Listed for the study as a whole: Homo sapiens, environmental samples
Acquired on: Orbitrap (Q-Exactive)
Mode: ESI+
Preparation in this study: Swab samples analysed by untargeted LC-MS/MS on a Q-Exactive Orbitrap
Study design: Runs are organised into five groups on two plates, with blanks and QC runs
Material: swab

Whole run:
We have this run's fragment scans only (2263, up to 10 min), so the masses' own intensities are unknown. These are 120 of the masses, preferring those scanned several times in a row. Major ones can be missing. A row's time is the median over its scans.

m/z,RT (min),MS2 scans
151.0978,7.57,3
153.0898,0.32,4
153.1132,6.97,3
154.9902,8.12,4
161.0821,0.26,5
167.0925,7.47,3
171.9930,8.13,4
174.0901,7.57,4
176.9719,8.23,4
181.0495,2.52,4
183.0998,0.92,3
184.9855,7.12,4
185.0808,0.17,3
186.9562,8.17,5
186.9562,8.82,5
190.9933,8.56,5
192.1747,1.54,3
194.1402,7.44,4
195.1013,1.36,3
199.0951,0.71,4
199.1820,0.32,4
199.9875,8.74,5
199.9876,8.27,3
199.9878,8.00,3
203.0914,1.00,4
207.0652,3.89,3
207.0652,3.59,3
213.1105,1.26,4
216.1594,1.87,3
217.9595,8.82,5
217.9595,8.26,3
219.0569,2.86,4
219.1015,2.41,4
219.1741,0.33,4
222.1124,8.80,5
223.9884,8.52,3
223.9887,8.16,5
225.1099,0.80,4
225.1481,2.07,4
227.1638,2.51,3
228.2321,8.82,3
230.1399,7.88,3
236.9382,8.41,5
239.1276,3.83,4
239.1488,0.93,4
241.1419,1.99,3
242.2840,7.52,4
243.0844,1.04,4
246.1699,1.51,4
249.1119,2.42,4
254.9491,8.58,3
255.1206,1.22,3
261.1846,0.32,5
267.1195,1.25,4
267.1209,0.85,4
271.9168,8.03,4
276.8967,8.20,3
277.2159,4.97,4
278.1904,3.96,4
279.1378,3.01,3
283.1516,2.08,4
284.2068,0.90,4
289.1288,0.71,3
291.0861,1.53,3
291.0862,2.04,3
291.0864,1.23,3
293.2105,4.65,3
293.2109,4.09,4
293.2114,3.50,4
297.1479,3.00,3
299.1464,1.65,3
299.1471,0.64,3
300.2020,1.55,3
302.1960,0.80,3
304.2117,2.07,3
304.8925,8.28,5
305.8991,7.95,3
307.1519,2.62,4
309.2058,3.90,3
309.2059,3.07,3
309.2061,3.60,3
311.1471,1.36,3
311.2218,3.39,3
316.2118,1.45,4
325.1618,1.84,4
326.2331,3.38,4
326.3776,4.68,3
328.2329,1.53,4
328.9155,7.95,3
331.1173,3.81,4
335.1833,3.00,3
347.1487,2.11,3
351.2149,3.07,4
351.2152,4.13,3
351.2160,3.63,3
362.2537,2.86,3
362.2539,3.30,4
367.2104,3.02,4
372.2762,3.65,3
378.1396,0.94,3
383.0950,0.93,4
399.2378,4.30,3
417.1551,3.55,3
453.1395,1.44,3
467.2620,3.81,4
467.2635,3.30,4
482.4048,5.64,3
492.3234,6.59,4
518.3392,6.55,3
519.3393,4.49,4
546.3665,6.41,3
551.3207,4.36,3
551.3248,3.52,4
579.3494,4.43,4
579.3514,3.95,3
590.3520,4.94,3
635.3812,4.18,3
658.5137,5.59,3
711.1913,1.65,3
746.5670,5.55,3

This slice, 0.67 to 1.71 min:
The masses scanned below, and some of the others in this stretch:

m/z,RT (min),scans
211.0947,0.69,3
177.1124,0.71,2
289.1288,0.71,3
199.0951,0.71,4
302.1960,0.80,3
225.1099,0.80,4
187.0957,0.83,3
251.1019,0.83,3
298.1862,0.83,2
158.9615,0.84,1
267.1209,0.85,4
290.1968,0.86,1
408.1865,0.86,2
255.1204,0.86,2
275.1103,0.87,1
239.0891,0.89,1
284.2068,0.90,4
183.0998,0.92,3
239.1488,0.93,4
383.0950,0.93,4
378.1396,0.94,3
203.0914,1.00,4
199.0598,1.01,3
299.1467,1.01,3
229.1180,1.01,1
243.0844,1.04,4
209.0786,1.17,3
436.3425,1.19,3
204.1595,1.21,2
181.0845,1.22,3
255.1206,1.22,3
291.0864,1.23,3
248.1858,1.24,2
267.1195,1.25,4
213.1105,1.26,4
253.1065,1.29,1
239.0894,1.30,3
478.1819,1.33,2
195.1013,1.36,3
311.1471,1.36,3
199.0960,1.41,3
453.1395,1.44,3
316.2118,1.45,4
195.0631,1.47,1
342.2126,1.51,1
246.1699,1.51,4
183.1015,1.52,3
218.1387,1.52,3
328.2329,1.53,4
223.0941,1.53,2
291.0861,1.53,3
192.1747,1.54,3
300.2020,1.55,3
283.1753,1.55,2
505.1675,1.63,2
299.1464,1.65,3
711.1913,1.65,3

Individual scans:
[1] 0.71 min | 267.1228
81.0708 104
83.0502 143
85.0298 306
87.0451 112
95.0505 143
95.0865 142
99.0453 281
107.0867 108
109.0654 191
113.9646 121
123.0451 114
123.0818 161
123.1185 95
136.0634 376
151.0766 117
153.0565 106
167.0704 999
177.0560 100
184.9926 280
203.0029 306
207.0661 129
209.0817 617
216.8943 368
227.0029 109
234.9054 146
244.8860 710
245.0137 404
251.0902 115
Fragments with one fitting formula: 109.0654 C7H9O+.

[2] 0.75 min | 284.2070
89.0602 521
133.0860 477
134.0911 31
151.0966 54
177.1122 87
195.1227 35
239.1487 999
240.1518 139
Tentatively 3,6,9,12,15-Pentaoxaheptadecan-1-ol, CCOCCOCCOCCOCCOCCO (C12H26O6, [M+NH4]+). Estimated probability 0.55. Class: Organooxygen compounds.
Peaks:
- 89.0602 C4H9O2+
- 133.0860 C6H13O3+
- 151.0966 C6H15O4+
- 239.1487 C10H23O6+ loss of C2H7N
Possible structures for C12H26O6 [M+NH4]+ (probability):
- 3,6,9,12,15-Pentaoxaheptadecan-1-ol, CCOCCOCCOCCOCCOCCO: 55%
- other: 45%

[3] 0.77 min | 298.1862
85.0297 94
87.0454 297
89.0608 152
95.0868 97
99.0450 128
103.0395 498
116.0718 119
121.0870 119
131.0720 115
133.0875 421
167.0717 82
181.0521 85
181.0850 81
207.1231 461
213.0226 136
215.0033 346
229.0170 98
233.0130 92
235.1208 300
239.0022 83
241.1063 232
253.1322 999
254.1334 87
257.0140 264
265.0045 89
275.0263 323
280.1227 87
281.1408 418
The ion is C12H28NO7+. This scan alone may not settle the call.

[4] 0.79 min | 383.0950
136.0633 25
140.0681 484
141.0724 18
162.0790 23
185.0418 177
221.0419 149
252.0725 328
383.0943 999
Tentative composition C15H20NaO10+.

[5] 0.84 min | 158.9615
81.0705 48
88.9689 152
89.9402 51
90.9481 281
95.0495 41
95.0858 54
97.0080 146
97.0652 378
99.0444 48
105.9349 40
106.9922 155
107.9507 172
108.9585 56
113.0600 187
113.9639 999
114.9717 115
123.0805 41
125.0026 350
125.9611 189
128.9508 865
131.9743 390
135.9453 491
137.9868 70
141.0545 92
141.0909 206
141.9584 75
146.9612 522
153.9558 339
Reads as salt cluster ion. Estimated probability 0.80.

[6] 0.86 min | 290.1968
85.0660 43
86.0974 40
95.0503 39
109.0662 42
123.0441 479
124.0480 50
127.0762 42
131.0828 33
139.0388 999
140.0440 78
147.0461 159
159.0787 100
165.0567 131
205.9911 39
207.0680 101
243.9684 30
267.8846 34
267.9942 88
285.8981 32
Unknown.

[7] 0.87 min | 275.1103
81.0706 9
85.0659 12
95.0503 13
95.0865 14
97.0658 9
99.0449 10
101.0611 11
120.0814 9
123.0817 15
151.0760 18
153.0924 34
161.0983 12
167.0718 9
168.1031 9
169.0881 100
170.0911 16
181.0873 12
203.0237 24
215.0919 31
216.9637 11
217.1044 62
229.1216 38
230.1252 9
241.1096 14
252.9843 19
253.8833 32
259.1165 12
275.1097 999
Tentative composition C10H20NaO7+. This scan alone may not settle the call.

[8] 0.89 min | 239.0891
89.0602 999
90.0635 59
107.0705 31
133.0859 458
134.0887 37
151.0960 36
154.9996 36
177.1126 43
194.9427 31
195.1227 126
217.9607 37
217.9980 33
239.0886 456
Likely formula C10H16O5 ([M+Na]+, ion C10H16NaO5+). This scan alone may not settle the call. Estimated probability 0.77.
Peaks:
- 89.0602 C4H9O2+
- 133.0859 C6H13O3+
- 239.0886 C10H16NaO5+ (precursor)

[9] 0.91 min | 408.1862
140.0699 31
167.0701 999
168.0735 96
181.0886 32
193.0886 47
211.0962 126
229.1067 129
Tentatively COc1cc(CC(O)CO)cc(OC)c1OC1OC(CO)C(O)C(O)C1O or a related isomer (C17H26O10, [M+NH4]+). Estimated probability 0.53.
Peaks:
- 167.0701 C9H11O3+
- 211.0962 C11H15O4+
- 229.1067 C11H17O5+

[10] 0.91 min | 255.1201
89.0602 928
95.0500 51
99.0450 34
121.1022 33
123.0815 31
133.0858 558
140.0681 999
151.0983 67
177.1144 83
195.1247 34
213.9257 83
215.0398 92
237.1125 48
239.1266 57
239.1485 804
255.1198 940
Tentative composition C11H20NaO5+. Another ion of the same compound would help confirm this.

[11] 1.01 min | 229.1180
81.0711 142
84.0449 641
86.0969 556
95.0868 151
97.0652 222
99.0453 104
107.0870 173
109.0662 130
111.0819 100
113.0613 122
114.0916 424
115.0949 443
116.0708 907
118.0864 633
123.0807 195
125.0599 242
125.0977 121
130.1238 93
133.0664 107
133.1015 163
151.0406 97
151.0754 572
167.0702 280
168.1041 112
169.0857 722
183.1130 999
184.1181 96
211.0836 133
Likely formula C10H16N2O4 ([M+H]+, ion C10H17N2O4+). Estimated probability 0.84. Class: Carboxylic acids and derivatives.
Peaks:
- 84.0449 C4H6NO+
- 86.0969 C5H12N+
- 97.0652 C6H9O+
- 114.0916 C6H12NO+
- 116.0708 C5H10NO2+
- 118.0864 C5H12NO2+
- 125.0599 C7H9O2+
- 151.0754 C9H11O2+ loss of CH6N2O2
- 167.0702 C9H11O3+ loss of CH6N2O
- 169.0857 C9H13O3+ loss of CH4N2O
- 183.1130 C9H15N2O2+ loss of CH2O2
- 211.0836 C10H13NO4+•

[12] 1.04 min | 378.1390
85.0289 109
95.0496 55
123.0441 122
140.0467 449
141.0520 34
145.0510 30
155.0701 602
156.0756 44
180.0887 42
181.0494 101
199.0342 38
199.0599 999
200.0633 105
Glucosyringic acid, COc1cc(C(=O)O)cc(OC)c1OC1OC(CO)C(O)C(O)C1O or a close isomer (C15H20O10, [M+NH4]+). Estimated probability 0.94.
Peaks:
- 85.0289 C4H5O2+
- 95.0496 C6H7O+
- 123.0441 C7H7O2+
- 140.0467 C7H8O3+•
- 155.0701 C8H11O3+
- 181.0494 C9H9O4+
- 199.0599 C9H11O5+
Possible structures for C15H20O10 [M+NH4]+ (probability):
- Glucosyringic acid, COc1cc(C(=O)O)cc(OC)c1OC1OC(CO)C(O)C(O)C1O: 40%
- Benzoic acid + 1O, 2MeO, O-Hex, COc1cc(C(=O)OC2OC(CO)C(O)C(O)C2O)cc(OC)c1O: 12%
- other: 48%

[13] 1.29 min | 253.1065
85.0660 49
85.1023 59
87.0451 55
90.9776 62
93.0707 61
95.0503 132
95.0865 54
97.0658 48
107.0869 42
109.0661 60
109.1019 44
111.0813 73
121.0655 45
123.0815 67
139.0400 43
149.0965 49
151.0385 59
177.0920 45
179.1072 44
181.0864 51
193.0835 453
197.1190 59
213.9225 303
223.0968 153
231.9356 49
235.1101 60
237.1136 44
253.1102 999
Precursor loses CH2O to 223.0968. Fragments with one fitting formula: 149.0965 C10H13O+, 121.0655 C8H9O+, 109.1019 C8H13+.

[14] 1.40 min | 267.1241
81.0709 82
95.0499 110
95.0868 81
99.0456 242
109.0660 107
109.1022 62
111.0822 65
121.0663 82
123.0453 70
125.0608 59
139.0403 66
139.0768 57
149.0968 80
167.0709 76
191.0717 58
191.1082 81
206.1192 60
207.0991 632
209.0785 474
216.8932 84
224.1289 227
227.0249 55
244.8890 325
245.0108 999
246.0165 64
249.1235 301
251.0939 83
Fragments with one fitting formula: 167.0709 C9H11O3+, 149.0968 C10H13O+.

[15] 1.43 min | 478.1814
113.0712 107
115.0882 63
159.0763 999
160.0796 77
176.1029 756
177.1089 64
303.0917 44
Fragments with one fitting formula: 159.0763 C6H11N2O3+, 113.0712 C5H9N2O+.

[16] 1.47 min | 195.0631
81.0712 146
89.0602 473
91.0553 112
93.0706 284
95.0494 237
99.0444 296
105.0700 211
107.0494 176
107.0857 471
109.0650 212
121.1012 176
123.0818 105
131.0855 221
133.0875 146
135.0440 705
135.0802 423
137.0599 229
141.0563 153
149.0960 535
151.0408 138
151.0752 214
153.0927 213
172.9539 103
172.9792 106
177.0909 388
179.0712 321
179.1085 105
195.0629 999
Fragments with one fitting formula: 135.0802 C9H11O+, 109.0650 C7H9O+, 99.0444 C5H7O2+, 95.0494 C6H7O+, 93.0706 C7H9+, 89.0602 C4H9O2+. Often a marker: 89.0602 (polyethylene glycol unit); isomers are possible.

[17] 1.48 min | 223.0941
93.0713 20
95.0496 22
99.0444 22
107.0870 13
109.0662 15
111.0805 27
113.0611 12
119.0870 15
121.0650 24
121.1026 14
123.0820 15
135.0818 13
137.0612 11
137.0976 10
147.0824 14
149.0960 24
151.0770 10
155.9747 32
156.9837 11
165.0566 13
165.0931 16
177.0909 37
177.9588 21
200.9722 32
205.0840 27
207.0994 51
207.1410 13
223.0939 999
Likely formula C10H16O4 ([M+Na]+, ion C10H16NaO4+).

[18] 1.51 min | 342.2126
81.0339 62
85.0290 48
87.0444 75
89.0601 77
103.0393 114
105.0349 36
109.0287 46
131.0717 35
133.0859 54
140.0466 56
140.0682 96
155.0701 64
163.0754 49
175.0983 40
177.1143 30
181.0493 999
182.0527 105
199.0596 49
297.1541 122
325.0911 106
Tentative composition C14H32NO8+. Estimated probability 0.67.
Peaks:
- 81.0339 C5H5O+
- 85.0290 C4H5O2+
- 87.0444 C4H7O2+
- 89.0601 C4H9O2+
- 103.0393 C4H7O3+
- 109.0287 C6H5O2+
- 133.0859 C6H13O3+
- 155.0701 C8H11O3+
- 163.0754 C10H11O2+
- 181.0493 C9H9O4+
- 297.1541 C12H25O8+ loss of C2H7N

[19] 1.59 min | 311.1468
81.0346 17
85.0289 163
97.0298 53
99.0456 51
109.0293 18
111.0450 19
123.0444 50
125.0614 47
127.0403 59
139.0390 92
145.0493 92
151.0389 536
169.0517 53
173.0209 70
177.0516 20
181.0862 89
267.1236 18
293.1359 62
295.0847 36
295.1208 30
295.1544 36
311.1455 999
Likely formula C14H24O6 ([M+Na]+, ion C14H24NaO6+). This scan alone may not settle the call. Estimated probability 0.71.
Peaks:
- 85.0289 C4H5O2+
- 123.0444 C7H7O2+
- 139.0390 C7H7O3+
- 145.0493 C6H9O4+
- 151.0389 C8H7O3+
- 181.0862 C10H13O3+
- 293.1359 C14H22NaO5+ loss of H2O
- 311.1455 C14H24NaO6+ (precursor)

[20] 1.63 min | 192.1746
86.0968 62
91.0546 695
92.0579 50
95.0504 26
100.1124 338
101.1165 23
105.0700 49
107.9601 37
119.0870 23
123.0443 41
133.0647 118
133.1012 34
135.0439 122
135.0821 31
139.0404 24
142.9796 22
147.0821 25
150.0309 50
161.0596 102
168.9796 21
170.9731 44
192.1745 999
Tentatively Benzyl-triethylammonium, CC[N+](CC)(CC)Cc1ccccc1 (C13H22N, [M]+). This spectrum alone may not be enough to confirm it. Estimated probability 0.50.
Peaks:
- 86.0968 C5H12N+
- 91.0546 C7H7+
- 100.1124 C6H14N+ loss of C7H8
- 105.0700 C8H9+ loss of C5H13N
- 133.1012 C10H13+ loss of C3H9N
- 192.1745 C13H22N+ (precursor)
Possible structures for C13H22N [M]+ (probability):
- Benzyl-triethylammonium, CC[N+](CC)(CC)Cc1ccccc1: 50%
- other: 50%

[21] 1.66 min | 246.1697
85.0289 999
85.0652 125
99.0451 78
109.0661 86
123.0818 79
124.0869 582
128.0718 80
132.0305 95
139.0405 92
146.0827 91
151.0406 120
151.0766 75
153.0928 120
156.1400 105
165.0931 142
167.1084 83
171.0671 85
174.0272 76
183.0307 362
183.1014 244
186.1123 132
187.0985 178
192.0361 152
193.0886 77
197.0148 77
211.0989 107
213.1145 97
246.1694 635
The ion is C12H24NO4+.

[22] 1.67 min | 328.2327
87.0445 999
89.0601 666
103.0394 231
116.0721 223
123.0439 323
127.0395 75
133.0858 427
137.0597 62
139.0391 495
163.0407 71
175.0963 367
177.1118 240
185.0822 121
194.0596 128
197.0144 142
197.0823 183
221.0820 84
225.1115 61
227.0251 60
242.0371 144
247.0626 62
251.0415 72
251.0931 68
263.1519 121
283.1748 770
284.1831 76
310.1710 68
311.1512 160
Likely formula C14H30O7 ([M+NH4]+, ion C14H34NO7+). Estimated probability 0.72. Class: Organooxygen compounds. This scan alone may not settle the call.
Peaks:
- 87.0445 C4H7O2+
- 89.0601 C4H9O2+
- 103.0394 C4H7O3+
- 123.0439 C7H7O2+
- 127.0395 C6H7O3+
- 133.0858 C6H13O3+
- 137.0597 C8H9O2+
- 139.0391 C7H7O3+
- 175.0963 C8H15O4+
- 177.1118 C8H17O4+
- 283.1748 C12H27O7+ loss of C2H7N
Possible structures for C14H30O7 [M+NH4]+ (probability):
- CCOCCOCCOCCOCCOCCOCCO: 25%
- other: 75%

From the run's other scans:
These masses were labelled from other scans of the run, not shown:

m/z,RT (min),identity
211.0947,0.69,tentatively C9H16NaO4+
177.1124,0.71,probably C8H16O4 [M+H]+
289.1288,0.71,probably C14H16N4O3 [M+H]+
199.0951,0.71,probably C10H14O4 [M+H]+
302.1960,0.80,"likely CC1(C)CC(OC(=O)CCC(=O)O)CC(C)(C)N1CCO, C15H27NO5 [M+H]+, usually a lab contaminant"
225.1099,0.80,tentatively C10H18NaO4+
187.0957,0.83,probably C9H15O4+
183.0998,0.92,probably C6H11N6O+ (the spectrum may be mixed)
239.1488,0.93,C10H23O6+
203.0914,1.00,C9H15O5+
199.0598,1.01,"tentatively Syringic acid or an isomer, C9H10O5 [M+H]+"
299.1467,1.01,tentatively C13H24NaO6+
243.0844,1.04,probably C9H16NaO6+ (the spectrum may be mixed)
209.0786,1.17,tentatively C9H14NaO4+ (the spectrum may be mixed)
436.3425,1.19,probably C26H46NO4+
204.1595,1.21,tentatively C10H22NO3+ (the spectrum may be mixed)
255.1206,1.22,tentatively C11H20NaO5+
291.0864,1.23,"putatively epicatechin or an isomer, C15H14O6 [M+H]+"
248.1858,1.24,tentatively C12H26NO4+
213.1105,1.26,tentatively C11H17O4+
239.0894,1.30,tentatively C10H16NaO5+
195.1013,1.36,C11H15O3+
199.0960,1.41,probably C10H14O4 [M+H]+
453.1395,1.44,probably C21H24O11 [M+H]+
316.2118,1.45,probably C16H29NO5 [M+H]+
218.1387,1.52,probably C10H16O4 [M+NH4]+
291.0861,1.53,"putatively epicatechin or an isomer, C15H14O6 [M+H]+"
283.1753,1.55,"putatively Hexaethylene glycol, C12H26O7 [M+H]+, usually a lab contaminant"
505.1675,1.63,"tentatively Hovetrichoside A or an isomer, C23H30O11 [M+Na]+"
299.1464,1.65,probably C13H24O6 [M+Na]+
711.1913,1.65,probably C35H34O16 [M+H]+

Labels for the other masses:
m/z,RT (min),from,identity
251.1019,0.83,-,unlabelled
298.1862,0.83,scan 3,probably C12H28NO7+
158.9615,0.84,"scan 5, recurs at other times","probably a salt cluster ion (perhaps background, or a peak's tail)"
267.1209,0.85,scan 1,unlabelled
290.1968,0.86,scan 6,unlabelled
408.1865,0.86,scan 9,"tentatively COc1cc(CC(O)CO)cc(OC)c1OC1OC(CO)C(O)C(O)C1O or an isomer, C17H26O10 [M+NH4]+"
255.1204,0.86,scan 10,tentatively C11H20NaO5+
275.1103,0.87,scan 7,tentatively C10H20NaO7+
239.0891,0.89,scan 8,probably C10H16O5 [M+Na]+
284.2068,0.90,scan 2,"tentatively 3,6,9,12,15-Pentaoxaheptadecan-1-ol, C12H26O6 [M+NH4]+, usually a lab contaminant"
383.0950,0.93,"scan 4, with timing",probably [M+Na]+ of the molecule that gives 378.1396 (Glucosyringic acid or an isomer)
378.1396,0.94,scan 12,"Glucosyringic acid or an isomer, C15H20O10 [M+NH4]+"
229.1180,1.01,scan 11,probably C10H16N2O4 [M+H]+
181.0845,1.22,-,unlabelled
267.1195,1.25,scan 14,unlabelled
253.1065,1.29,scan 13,unlabelled
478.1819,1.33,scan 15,unlabelled
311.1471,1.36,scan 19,probably C14H24O6 [M+Na]+
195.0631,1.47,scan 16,unlabelled
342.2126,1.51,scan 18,tentatively C14H32NO8+
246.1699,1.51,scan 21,probably C12H24NO4+
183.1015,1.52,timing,probably [M+H-H2O]+ of the molecule that gives 218.1387 (C10H16O4)
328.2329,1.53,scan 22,probably C14H30O7 [M+NH4]+
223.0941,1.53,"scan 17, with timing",probably [M+Na]+ of the molecule that gives 218.1387 (C10H16O4)
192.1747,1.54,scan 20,"tentatively Benzyl-triethylammonium, C13H22N [M]+, usually a lab contaminant"
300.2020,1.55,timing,"probably [M+NH4]+ of the molecule that gives 283.1753 (putatively Hexaethylene glycol), usually a lab contaminant"

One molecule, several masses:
- At 0.94 min, 2 masses probably come from one molecule, Glucosyringic acid or an isomer (C15H20O10): 378.1396 [M+NH4]+ and 383.0950 [M+Na]+.
- At 1.52 min, 3 masses probably come from one molecule, C10H16O4: 218.1387 [M+NH4]+, 223.0941 [M+Na]+ and 183.1015 [M+H-H2O]+.
- At 1.55 min, 2 masses probably come from one molecule, putatively Hexaethylene glycol (C12H26O7), usually a lab contaminant: 283.1753 [M+H]+ and 300.2020 [M+NH4]+.